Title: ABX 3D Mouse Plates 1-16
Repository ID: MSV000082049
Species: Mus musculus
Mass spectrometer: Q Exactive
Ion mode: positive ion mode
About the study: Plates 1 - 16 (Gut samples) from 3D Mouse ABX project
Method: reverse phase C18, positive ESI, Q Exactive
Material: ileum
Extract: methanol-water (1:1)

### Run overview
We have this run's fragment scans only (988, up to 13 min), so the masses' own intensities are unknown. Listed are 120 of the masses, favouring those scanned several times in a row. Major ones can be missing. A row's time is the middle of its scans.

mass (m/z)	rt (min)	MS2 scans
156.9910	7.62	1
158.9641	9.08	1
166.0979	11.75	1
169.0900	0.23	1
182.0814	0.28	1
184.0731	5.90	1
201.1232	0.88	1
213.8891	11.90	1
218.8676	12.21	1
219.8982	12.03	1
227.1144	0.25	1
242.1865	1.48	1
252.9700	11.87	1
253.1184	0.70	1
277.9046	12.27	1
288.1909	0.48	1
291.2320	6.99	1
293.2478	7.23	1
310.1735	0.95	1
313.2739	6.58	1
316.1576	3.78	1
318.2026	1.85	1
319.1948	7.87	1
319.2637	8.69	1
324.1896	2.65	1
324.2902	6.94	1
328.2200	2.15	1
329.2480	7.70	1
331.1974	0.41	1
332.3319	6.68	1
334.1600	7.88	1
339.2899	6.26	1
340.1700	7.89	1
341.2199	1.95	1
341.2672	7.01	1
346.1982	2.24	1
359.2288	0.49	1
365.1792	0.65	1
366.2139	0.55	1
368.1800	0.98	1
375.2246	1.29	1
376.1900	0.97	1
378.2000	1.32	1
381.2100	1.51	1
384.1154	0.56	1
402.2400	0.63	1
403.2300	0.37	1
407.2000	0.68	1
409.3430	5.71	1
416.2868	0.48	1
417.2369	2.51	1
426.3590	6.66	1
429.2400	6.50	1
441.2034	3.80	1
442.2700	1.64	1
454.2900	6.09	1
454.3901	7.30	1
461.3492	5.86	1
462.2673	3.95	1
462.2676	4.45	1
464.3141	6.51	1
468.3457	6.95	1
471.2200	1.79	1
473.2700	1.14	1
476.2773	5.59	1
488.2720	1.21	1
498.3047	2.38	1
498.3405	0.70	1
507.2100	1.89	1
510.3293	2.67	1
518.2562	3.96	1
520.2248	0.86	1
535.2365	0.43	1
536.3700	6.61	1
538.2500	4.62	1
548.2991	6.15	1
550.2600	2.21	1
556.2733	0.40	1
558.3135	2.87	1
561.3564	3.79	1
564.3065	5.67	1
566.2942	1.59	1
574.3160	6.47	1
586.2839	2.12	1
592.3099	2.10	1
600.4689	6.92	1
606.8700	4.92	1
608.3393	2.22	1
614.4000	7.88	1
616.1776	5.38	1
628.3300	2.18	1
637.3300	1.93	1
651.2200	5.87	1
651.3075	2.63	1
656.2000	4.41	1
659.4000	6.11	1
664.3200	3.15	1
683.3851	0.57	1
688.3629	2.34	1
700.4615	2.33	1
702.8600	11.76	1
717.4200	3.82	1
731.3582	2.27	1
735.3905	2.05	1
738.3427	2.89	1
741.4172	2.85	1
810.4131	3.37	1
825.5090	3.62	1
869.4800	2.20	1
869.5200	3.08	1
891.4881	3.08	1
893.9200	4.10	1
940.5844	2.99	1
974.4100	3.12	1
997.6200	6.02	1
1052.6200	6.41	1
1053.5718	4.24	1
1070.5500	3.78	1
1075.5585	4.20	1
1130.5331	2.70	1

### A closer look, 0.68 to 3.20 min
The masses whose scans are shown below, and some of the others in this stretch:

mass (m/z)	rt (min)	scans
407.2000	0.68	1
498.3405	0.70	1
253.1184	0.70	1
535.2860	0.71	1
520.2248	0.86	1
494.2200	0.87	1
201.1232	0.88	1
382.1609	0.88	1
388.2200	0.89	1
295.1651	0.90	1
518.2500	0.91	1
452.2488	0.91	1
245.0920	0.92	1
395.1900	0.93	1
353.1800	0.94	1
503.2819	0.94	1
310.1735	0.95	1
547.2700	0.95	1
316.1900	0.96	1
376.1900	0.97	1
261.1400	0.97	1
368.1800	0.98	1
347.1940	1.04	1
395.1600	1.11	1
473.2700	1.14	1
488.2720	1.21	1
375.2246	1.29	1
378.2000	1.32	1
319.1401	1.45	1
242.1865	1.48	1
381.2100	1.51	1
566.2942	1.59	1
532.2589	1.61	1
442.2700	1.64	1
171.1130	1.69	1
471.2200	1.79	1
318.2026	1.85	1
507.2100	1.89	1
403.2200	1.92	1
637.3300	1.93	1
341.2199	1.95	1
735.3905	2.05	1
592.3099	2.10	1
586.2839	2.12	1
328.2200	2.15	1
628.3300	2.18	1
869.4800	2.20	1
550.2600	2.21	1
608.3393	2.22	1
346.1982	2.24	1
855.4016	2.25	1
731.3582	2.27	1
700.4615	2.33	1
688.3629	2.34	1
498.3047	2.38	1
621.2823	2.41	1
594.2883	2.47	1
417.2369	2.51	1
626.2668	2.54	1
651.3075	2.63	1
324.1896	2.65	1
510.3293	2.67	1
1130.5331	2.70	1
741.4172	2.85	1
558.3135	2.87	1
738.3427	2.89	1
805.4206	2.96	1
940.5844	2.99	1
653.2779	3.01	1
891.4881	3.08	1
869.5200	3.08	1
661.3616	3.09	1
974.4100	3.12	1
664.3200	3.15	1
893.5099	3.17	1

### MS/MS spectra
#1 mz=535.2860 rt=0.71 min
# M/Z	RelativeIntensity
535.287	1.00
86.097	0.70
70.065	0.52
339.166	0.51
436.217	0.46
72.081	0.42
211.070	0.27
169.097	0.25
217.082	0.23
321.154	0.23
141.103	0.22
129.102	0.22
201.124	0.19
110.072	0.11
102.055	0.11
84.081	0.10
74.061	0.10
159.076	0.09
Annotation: Ion formula probably C23H40N6NaO7+. This ion alone may not settle the call.
Peak assignments:
- 535.287 precursor
- 436.217 C18H31N5NaO6+ (loss of C5H9NO)
- 321.154 C13H22N4NaO4+
- 217.082 C8H13N2O5+
- 211.070 C7H12N2NaO4+
- 201.124 C9H17N2O3+
- 169.097 C8H13N2O2+
- 159.076 C6H11N2O3+
- 141.103 C7H13N2O+
- 110.072 C5H8N3+
- 102.055 C4H8NO2+
- 86.097 C5H12N+
- 84.081 C5H10N+
- 74.061 C3H8NO+
- 72.081 C4H10N+
- 70.065 C4H8N+

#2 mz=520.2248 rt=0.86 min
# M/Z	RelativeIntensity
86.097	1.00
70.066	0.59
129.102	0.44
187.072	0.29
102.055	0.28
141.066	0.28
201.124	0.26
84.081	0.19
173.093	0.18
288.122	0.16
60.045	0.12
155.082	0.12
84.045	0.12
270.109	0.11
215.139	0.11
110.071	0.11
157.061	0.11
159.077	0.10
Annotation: By mass alone: 173.093 C7H13N2O3+, 159.077 C6H11N2O3+, 157.061 C6H9N2O3+, 155.082 C7H11N2O2+, 141.066 C6H9N2O2+, 110.071 C5H8N3+, 102.055 C4H8NO2+, 86.097 C5H12N+, 84.081 C5H10N+, 84.045 C4H6NO+, 70.066 C4H8N+, 60.045 C2H6NO+. Possible markers: 86.097 (leucine or isoleucine immonium), 84.081 (lysine or pipecolate immonium), 70.066 (proline immonium). Candidate ion formulas, none certain: C20H34N5O11+ 0.14. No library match.

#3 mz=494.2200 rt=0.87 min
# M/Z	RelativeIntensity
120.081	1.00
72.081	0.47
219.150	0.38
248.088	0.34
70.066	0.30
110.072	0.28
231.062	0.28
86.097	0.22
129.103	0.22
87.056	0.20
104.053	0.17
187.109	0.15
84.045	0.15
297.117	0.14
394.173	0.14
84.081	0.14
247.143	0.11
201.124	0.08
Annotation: Ion formula probably C20H33N5NaO8+. This ion alone may not settle the call.
Peak assignments:
- 394.173 C17H24N5O6+
- 297.117 C10H18N4NaO5+
- 248.088 C8H14N3O6+
- 247.143 C12H17N5O+•
- 231.062 C8H11N2O6+
- 219.150 C13H19N2O+
- 201.124 C9H17N2O3+
- 187.109 C8H15N2O3+
- 120.081 C8H10N+
- 110.072 C5H8N3+
- 87.056 C3H7N2O+
- 86.097 C5H12N+
- 84.081 C5H10N+
- 84.045 C4H6NO+
- 72.081 C4H10N+
- 70.066 C4H8N+

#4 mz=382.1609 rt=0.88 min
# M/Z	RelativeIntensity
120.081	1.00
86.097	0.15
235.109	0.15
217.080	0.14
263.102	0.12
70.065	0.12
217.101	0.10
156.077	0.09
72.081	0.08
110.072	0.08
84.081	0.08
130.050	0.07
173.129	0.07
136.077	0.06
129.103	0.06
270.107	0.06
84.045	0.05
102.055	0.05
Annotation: Tentatively Phe-Asp-Thr, CC(O)C(NC(=O)C(CC(=O)O)NC(=O)C(N)Cc1ccccc1)C(=O)O or a related isomer (C17H23N3O7, [M+H]+). A better scan would help confirm this.
Peak assignments:
- 263.102 C13H15N2O4+
- 173.129 C8H17N2O2+
- 156.077 C6H10N3O2+
- 136.077 C8H10NO+
- 130.050 C5H8NO3+
- 120.081 C8H10N+
- 110.072 C5H8N3+
- 102.055 C4H8NO2+
- 86.097 C5H12N+
- 84.081 C5H10N+
- 84.045 C4H6NO+
- 72.081 C4H10N+
- 70.065 C4H8N+
Chance of each structure for C17H23N3O7 [M+H]+:
- 33% Phe-Asp-Thr, CC(O)C(NC(=O)C(CC(=O)O)NC(=O)C(N)Cc1ccccc1)C(=O)O
- 4% Phe-Ser-Glu, NC(Cc1ccccc1)C(=O)NC(CO)C(=O)NC(CCC(=O)O)C(=O)O
- 3% Ser-Phe-Glu, NC(CO)C(=O)NC(Cc1ccccc1)C(=O)NC(CCC(=O)O)C(=O)O
- 60% other

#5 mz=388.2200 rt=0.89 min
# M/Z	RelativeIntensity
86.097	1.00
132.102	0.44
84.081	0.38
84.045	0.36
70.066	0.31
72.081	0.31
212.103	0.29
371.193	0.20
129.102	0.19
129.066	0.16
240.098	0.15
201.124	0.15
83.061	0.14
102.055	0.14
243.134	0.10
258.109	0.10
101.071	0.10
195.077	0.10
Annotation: Ion formula probably C16H30N5O6+.
Peak assignments:
- 371.193 C16H27N4O6+ (loss of NH3)
- 258.109 C10H16N3O5+
- 243.134 C11H19N2O4+
- 240.098 C10H14N3O4+
- 212.103 C9H14N3O3+
- 201.124 C9H17N2O3+
- 195.077 C9H11N2O3+
- 132.102 C6H14NO2+
- 129.066 C5H9N2O2+
- 102.055 C4H8NO2+
- 101.071 C4H9N2O+
- 86.097 C5H12N+
- 84.081 C5H10N+
- 84.045 C4H6NO+
- 83.061 C4H7N2+
- 72.081 C4H10N+
- 70.066 C4H8N+

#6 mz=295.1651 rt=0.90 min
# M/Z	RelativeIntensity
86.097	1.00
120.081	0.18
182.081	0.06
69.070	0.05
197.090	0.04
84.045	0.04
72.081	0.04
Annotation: Ion C15H23N2O4+, likely [M+H]+ of C15H22N2O4; structure open. Class: Carboxylic acids and derivatives.
Peak assignments:
- 182.081 C9H12NO3+
- 120.081 C8H10N+
- 86.097 C5H12N+
- 84.045 C4H6NO+
- 72.081 C4H10N+
- 69.070 C5H9+
Chance of each structure for C15H22N2O4 [M+H]+:
- 27% Ile-Tyr, CCC(C)C(N)C(=O)NC(Cc1ccc(O)cc1)C(=O)O
- 11% H-Leu-Tyr-OH, CC(C)CC(N)C(=O)NC(Cc1ccc(O)cc1)C(=O)O
- 62% other

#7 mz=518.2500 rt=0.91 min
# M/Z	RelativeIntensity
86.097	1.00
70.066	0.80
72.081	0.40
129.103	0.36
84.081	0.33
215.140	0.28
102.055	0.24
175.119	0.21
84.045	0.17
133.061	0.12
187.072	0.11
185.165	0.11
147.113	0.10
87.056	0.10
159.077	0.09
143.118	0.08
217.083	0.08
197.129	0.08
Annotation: By mass alone: 159.077 C6H11N2O3+, 147.113 C6H15N2O2+, 143.118 C7H15N2O+, 102.055 C4H8NO2+, 87.056 C3H7N2O+, 86.097 C5H12N+, 84.081 C5H10N+, 84.045 C4H6NO+, 72.081 C4H10N+, 70.066 C4H8N+. Possible markers: 86.097 (leucine or isoleucine immonium), 84.081 (lysine or pipecolate immonium), 84.045 (glutamate or glutamine fragment). Candidate ion formulas, none certain: C26H36N3O8+ 0.13. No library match.

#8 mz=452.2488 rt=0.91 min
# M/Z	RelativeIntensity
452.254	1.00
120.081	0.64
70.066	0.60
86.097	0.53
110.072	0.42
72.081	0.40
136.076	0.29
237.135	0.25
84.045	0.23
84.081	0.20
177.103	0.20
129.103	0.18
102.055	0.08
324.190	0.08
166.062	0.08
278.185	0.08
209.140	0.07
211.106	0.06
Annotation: By mass alone: 136.076 C8H10NO+, 120.081 C8H10N+, 110.072 C5H8N3+, 102.055 C4H8NO2+, 86.097 C5H12N+, 84.081 C5H10N+, 84.045 C4H6NO+, 72.081 C4H10N+, 70.066 C4H8N+. Possible markers: 136.076 (tyrosine immonium), 120.081 (phenylalanine immonium), 110.072 (histidine immonium). Candidate ion formulas, none certain: C21H34N5O6+ 0.10. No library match.

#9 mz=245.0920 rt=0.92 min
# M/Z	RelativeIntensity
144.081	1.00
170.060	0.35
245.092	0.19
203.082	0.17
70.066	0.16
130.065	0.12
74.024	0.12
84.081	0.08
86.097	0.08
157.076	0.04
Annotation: Ion formula C13H13N2O3+; adduct and structure open. A better scan would help confirm this.
Peak assignments:
- 245.092 precursor
- 203.082 C11H11N2O2+ (loss of C2H2O)
- 170.060 C11H8NO+ (loss of C2H5NO2)
- 157.076 C10H9N2+ (loss of C3H4O3)
- 144.081 C10H10N+
- 130.065 C9H8N+
- 74.024 C2H4NO2+
- 70.066 C4H8N+
Chance of each structure for C13H12N2O3 [M+H]+:
- 10% 2-[2-(1H-indol-3-yl)-4-oxoazetidin-1-yl]acetic acid, O=C(O)CN1C(=O)CC1c1c[nH]c2ccccc12
- 7% O=Cn1c2c(c3ccccc31)CC(C(=O)O)NC2
- 83% other

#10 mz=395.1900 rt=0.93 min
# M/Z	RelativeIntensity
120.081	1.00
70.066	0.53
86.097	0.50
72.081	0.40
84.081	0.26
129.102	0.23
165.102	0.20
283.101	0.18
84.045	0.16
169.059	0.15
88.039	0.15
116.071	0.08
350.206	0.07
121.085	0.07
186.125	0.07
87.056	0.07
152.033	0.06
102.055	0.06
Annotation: Ion formula probably C16H28N4NaO6+. This ion alone may not settle the call.
Peak assignments:
- 283.101 C9H16N4NaO5+
- 186.125 C8H16N3O2+
- 169.059 C5H10N2NaO3+
- 165.102 C9H13N2O+
- 152.033 C5H7NNaO3+
- 120.081 C8H10N+
- 116.071 C5H10NO2+
- 102.055 C4H8NO2+
- 88.039 C3H6NO2+
- 87.056 C3H7N2O+
- 86.097 C5H12N+
- 84.081 C5H10N+
- 84.045 C4H6NO+
- 72.081 C4H10N+
- 70.066 C4H8N+

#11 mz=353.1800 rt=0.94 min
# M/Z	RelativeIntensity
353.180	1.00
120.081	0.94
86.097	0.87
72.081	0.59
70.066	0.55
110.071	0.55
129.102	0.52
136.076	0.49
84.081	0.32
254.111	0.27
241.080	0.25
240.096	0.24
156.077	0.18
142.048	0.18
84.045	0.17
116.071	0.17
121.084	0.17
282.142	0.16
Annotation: Ion formula probably C14H26N4NaO5+. This ion alone may not settle the call.
Peak assignments:
- 353.180 precursor
- 282.142 C11H21N3NaO4+ (loss of C3H5NO)
- 254.111 C9H17N3NaO4+ (loss of C5H9NO)
- 241.080 C8H14N2NaO5+
- 240.096 C8H15N3NaO4+
- 156.077 C6H10N3O2+
- 142.048 C4H9NNaO3+
- 136.076 C8H10NO+
- 120.081 C8H10N+
- 116.071 C5H10NO2+
- 110.071 C5H8N3+
- 86.097 C5H12N+
- 84.081 C5H10N+
- 84.045 C4H6NO+
- 72.081 C4H10N+
- 70.066 C4H8N+

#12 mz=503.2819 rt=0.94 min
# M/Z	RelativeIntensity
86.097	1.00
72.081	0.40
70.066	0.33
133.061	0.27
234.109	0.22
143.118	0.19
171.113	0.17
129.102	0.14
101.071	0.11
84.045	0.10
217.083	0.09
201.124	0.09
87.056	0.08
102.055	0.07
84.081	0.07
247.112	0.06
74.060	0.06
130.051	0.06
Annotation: Ion C21H39N6O8+, likely [M+H]+ of C21H38N6O8; structure open.
Peak assignments:
- 234.109 C8H16N3O5+
- 201.124 C9H17N2O3+
- 171.113 C8H15N2O2+
- 143.118 C7H15N2O+
- 133.061 C4H9N2O3+
- 130.051 C5H8NO3+
- 102.055 C4H8NO2+
- 101.071 C4H9N2O+
- 87.056 C3H7N2O+
- 86.097 C5H12N+
- 84.081 C5H10N+
- 84.045 C4H6NO+
- 74.060 C3H8NO+
- 72.081 C4H10N+
- 70.066 C4H8N+

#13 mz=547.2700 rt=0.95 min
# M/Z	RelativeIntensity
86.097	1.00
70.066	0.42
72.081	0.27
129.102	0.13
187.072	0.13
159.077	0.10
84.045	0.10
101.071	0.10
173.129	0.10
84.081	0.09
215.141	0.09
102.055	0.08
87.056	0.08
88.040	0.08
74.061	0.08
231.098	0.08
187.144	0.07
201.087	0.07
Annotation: By mass alone: 173.129 C8H17N2O2+, 102.055 C4H8NO2+, 101.071 C4H9N2O+, 88.040 C3H6NO2+, 87.056 C3H7N2O+, 86.097 C5H12N+, 84.081 C5H10N+, 84.045 C4H6NO+, 74.061 C3H8NO+, 72.081 C4H10N+, 70.066 C4H8N+. Possible markers: 86.097 (leucine or isoleucine immonium), 70.066 (proline immonium). Formula: undetermined. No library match.

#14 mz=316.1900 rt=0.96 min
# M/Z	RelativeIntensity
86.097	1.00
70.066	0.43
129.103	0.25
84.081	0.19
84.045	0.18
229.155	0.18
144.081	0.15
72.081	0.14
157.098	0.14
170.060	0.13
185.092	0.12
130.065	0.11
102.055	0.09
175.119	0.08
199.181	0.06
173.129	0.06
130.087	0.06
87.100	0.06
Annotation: By mass alone: 144.081 C10H10N+, 130.087 C6H12NO2+, 130.065 C9H8N+, 102.055 C4H8NO2+, 86.097 C5H12N+, 84.081 C5H10N+, 84.045 C4H6NO+, 72.081 C4H10N+, 70.066 C4H8N+. Possible markers: 86.097 (leucine or isoleucine immonium), 84.081 (lysine or pipecolate immonium), 84.045 (glutamate or glutamine fragment). Candidate ion formulas, none certain: C19H26NO3+ 0.09. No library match.

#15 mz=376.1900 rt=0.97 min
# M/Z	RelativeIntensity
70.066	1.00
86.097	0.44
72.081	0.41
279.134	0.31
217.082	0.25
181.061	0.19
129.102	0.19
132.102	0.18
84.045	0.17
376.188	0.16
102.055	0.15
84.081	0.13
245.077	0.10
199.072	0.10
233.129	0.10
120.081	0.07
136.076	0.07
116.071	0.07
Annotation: By mass alone: 136.076 C8H10NO+, 132.102 C6H14NO2+, 120.081 C8H10N+, 116.071 C5H10NO2+, 102.055 C4H8NO2+, 86.097 C5H12N+, 84.081 C5H10N+, 84.045 C4H6NO+, 72.081 C4H10N+, 70.066 C4H8N+. Possible markers: 86.097 (leucine or isoleucine immonium), 84.045 (glutamate or glutamine fragment), 70.066 (proline immonium). Candidate ion formulas, none certain: C16H30N3O5S+ 0.42. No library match.

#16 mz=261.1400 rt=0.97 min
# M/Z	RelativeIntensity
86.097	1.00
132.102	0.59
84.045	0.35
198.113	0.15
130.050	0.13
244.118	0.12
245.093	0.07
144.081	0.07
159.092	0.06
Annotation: By mass alone: 132.102 C6H14NO2+, 86.097 C5H12N+, 84.045 C4H6NO+. Possible markers: 86.097 (leucine or isoleucine immonium), 84.045 (glutamate or glutamine fragment). Formula: undetermined. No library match.

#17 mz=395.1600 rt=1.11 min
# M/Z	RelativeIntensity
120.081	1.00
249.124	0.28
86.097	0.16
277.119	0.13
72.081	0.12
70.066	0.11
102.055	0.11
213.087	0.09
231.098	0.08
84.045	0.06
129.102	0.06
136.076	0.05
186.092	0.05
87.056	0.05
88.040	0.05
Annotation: Candidate ion formulas, none certain: C22H23N2O5+ 0.54; C14H27N4O7S+ 0.08. If right, neutral C22H22N2O5, [M+H]+. Under C22H23N2O5+: assigned product ions: 277.119 C14H17N2O4+, 249.124 C13H17N2O3+, 231.098 C9H15N2O5+, 213.087 C9H13N2O4+, 186.092 C12H12NO+, 136.076 C8H10NO+, 120.081 C8H10N+, 102.055 C4H8NO2+, 88.040 C3H6NO2+, 87.056 C3H7N2O+, 86.097 C5H12N+, 84.045 C4H6NO+, 72.081 C4H10N+, 70.066 C4H8N+. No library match.

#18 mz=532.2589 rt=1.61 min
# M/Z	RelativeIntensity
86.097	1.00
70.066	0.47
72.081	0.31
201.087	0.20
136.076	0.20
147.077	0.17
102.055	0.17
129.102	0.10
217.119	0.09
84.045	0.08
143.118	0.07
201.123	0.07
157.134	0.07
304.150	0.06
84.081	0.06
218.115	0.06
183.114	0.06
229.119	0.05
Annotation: By mass alone: 157.134 C8H17N2O+, 147.077 C5H11N2O3+, 143.118 C7H15N2O+, 136.076 C8H10NO+, 102.055 C4H8NO2+, 86.097 C5H12N+, 84.081 C5H10N+, 84.045 C4H6NO+, 72.081 C4H10N+, 70.066 C4H8N+. Possible markers: 136.076 (tyrosine immonium), 86.097 (leucine or isoleucine immonium), 70.066 (proline immonium). Formula: undetermined. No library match.

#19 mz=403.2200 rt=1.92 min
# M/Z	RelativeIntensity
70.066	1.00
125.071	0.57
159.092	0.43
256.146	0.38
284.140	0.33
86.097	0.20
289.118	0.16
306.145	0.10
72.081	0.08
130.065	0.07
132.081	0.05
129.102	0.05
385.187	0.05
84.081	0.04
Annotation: Ion C17H31N4O7+, likely [M+H]+ of C17H30N4O7; structure open. A better scan would help confirm this.
Peak assignments:
- 306.145 C15H20N3O4+
- 289.118 C15H17N2O4+
- 284.140 C16H18N3O2+
- 256.146 C15H18N3O+
- 159.092 C10H11N2+
- 132.081 C9H10N+
- 130.065 C9H8N+
- 125.071 C6H9N2O+
- 86.097 C5H12N+
- 84.081 C5H10N+
- 72.081 C4H10N+
- 70.066 C4H8N+

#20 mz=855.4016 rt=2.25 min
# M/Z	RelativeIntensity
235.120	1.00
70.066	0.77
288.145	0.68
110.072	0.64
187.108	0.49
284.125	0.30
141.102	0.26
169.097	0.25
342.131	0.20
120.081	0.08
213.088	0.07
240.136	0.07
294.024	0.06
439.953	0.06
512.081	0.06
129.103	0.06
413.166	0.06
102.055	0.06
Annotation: By mass alone: 141.102 C7H13N2O+, 120.081 C8H10N+, 110.072 C5H8N3+, 102.055 C4H8NO2+, 70.066 C4H8N+. Possible markers: 110.072 (histidine immonium), 70.066 (proline immonium). Formula: undetermined. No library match.

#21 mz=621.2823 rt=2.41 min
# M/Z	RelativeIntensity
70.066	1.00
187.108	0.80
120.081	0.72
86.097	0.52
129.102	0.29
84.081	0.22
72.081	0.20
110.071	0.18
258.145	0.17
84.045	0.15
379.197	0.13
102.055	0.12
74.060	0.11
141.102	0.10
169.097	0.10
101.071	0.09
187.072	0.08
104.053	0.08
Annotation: By mass alone: 169.097 C8H13N2O2+, 141.102 C7H13N2O+, 120.081 C8H10N+, 110.071 C5H8N3+, 102.055 C4H8NO2+, 101.071 C4H9N2O+, 86.097 C5H12N+, 84.081 C5H10N+, 84.045 C4H6NO+, 74.060 C3H8NO+, 72.081 C4H10N+, 70.066 C4H8N+. Possible markers: 120.081 (phenylalanine immonium), 110.071 (histidine immonium), 86.097 (leucine or isoleucine immonium). Formula: undetermined. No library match.

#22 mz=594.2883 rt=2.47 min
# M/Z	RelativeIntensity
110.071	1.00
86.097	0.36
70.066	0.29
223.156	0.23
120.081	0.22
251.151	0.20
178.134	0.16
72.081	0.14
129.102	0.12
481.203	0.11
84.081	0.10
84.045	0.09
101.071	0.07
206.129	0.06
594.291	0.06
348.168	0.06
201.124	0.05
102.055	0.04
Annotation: By mass alone: 120.081 C8H10N+, 110.071 C5H8N3+, 101.071 C4H9N2O+, 86.097 C5H12N+, 84.081 C5H10N+, 84.045 C4H6NO+, 72.081 C4H10N+, 70.066 C4H8N+. Possible markers: 120.081 (phenylalanine immonium), 110.071 (histidine immonium), 86.097 (leucine or isoleucine immonium). Formula: undetermined. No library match.

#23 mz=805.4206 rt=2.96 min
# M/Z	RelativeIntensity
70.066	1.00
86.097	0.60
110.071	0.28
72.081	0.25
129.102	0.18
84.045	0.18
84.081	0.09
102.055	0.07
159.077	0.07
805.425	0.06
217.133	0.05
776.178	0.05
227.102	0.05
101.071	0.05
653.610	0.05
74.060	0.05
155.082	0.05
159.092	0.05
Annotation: By mass alone: 159.077 C6H11N2O3+, 110.071 C5H8N3+, 102.055 C4H8NO2+, 101.071 C4H9N2O+, 86.097 C5H12N+, 84.081 C5H10N+, 84.045 C4H6NO+, 72.081 C4H10N+, 70.066 C4H8N+. Possible markers: 110.071 (histidine immonium), 86.097 (leucine or isoleucine immonium), 84.045 (glutamate or glutamine fragment). Formula: undetermined. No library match.

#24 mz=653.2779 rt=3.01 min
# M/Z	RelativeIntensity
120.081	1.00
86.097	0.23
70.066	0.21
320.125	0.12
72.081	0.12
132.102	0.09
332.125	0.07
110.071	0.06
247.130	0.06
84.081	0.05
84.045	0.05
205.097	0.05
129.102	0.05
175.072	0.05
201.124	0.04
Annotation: Ion formula probably C28H41N6O12+.
Peak assignments:
- 332.125 C16H18N3O5+
- 320.125 C15H18N3O5+
- 247.130 C10H19N2O5+
- 205.097 C11H13N2O2+
- 201.124 C9H17N2O3+
- 175.072 C6H11N2O4+
- 132.102 C6H14NO2+
- 120.081 C8H10N+
- 110.071 C5H8N3+
- 86.097 C5H12N+
- 84.081 C5H10N+
- 84.045 C4H6NO+
- 72.081 C4H10N+
- 70.066 C4H8N+

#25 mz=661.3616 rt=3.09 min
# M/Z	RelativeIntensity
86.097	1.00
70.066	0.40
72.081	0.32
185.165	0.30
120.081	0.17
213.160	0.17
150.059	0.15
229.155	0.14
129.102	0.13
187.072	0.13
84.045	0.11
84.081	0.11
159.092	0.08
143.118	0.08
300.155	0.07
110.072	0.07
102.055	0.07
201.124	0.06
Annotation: By mass alone: 159.092 C10H11N2+, 143.118 C7H15N2O+, 120.081 C8H10N+, 110.072 C5H8N3+, 102.055 C4H8NO2+, 86.097 C5H12N+, 84.081 C5H10N+, 84.045 C4H6NO+, 72.081 C4H10N+, 70.066 C4H8N+. Possible markers: 120.081 (phenylalanine immonium), 86.097 (leucine or isoleucine immonium), 70.066 (proline immonium). Formula: undetermined. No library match.

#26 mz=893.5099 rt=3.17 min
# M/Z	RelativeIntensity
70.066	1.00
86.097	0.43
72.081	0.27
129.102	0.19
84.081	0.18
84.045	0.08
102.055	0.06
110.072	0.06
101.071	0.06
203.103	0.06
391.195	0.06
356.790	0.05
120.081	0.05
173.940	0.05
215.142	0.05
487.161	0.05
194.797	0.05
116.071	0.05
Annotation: Ion formula probably C46H69N8O10+. This ion alone may not settle the call.
Peak assignments:
- 391.195 C14H27N6O7+
- 203.103 C8H15N2O4+
- 120.081 C8H10N+
- 116.071 C5H10NO2+
- 110.072 C5H8N3+
- 102.055 C4H8NO2+
- 101.071 C4H9N2O+
- 86.097 C5H12N+
- 84.081 C5H10N+
- 84.045 C4H6NO+
- 72.081 C4H10N+
- 70.066 C4H8N+

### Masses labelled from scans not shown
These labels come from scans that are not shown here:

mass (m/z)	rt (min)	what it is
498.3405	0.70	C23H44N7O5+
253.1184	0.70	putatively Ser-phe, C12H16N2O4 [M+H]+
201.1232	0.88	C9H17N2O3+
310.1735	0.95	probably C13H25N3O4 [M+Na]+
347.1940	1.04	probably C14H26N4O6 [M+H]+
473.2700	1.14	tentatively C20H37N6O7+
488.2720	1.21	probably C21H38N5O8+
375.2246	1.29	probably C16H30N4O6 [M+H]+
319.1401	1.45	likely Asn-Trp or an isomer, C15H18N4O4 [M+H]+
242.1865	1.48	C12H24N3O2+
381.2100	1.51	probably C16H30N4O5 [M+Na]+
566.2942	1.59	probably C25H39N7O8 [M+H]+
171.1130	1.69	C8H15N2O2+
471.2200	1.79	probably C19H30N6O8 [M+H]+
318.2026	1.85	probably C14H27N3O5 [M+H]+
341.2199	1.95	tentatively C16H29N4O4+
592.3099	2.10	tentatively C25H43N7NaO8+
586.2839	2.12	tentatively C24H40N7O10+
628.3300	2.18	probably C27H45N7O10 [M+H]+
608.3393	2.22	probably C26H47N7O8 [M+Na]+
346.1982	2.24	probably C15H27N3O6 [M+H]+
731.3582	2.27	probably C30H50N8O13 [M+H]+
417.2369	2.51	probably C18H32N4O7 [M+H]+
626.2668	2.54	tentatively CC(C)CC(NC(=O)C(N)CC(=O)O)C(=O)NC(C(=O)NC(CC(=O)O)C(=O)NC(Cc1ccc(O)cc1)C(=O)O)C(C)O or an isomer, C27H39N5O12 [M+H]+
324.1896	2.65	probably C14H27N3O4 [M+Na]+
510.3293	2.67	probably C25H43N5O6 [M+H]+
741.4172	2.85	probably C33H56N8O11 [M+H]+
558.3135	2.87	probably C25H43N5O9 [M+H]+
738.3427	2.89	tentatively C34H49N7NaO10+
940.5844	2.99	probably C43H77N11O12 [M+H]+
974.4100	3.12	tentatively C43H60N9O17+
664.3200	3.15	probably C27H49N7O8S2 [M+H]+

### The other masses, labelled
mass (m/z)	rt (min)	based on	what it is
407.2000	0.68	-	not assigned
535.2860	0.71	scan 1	tentatively C23H40N6NaO7+
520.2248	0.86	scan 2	not assigned
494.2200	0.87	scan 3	tentatively C20H33N5NaO8+
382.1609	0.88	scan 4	tentatively Phe-Asp-Thr or an isomer, C17H23N3O7 [M+H]+
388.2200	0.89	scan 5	tentatively C16H30N5O6+
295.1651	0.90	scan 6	probably C15H22N2O4 [M+H]+
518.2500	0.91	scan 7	not assigned
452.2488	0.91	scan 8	not assigned
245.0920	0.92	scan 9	probably C13H13N2O3+
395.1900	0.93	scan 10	tentatively C16H28N4NaO6+
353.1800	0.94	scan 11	tentatively C14H26N4NaO5+
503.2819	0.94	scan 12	probably C21H38N6O8 [M+H]+
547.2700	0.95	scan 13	not assigned
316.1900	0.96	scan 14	not assigned
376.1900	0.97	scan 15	not assigned
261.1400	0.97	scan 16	not assigned
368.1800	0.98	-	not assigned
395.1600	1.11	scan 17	not assigned
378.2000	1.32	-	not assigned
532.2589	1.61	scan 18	not assigned
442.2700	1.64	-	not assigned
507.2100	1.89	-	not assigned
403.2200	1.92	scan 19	probably C17H30N4O7 [M+H]+
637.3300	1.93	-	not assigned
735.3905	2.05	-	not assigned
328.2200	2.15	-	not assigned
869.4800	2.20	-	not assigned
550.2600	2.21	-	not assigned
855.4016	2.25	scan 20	not assigned
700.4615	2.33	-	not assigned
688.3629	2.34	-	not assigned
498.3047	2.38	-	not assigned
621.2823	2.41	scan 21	not assigned
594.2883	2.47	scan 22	not assigned
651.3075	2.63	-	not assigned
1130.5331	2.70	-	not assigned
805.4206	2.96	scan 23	not assigned
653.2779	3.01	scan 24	tentatively C28H41N6O12+
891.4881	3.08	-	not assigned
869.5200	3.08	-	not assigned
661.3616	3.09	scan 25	not assigned
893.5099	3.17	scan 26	tentatively C46H69N8O10+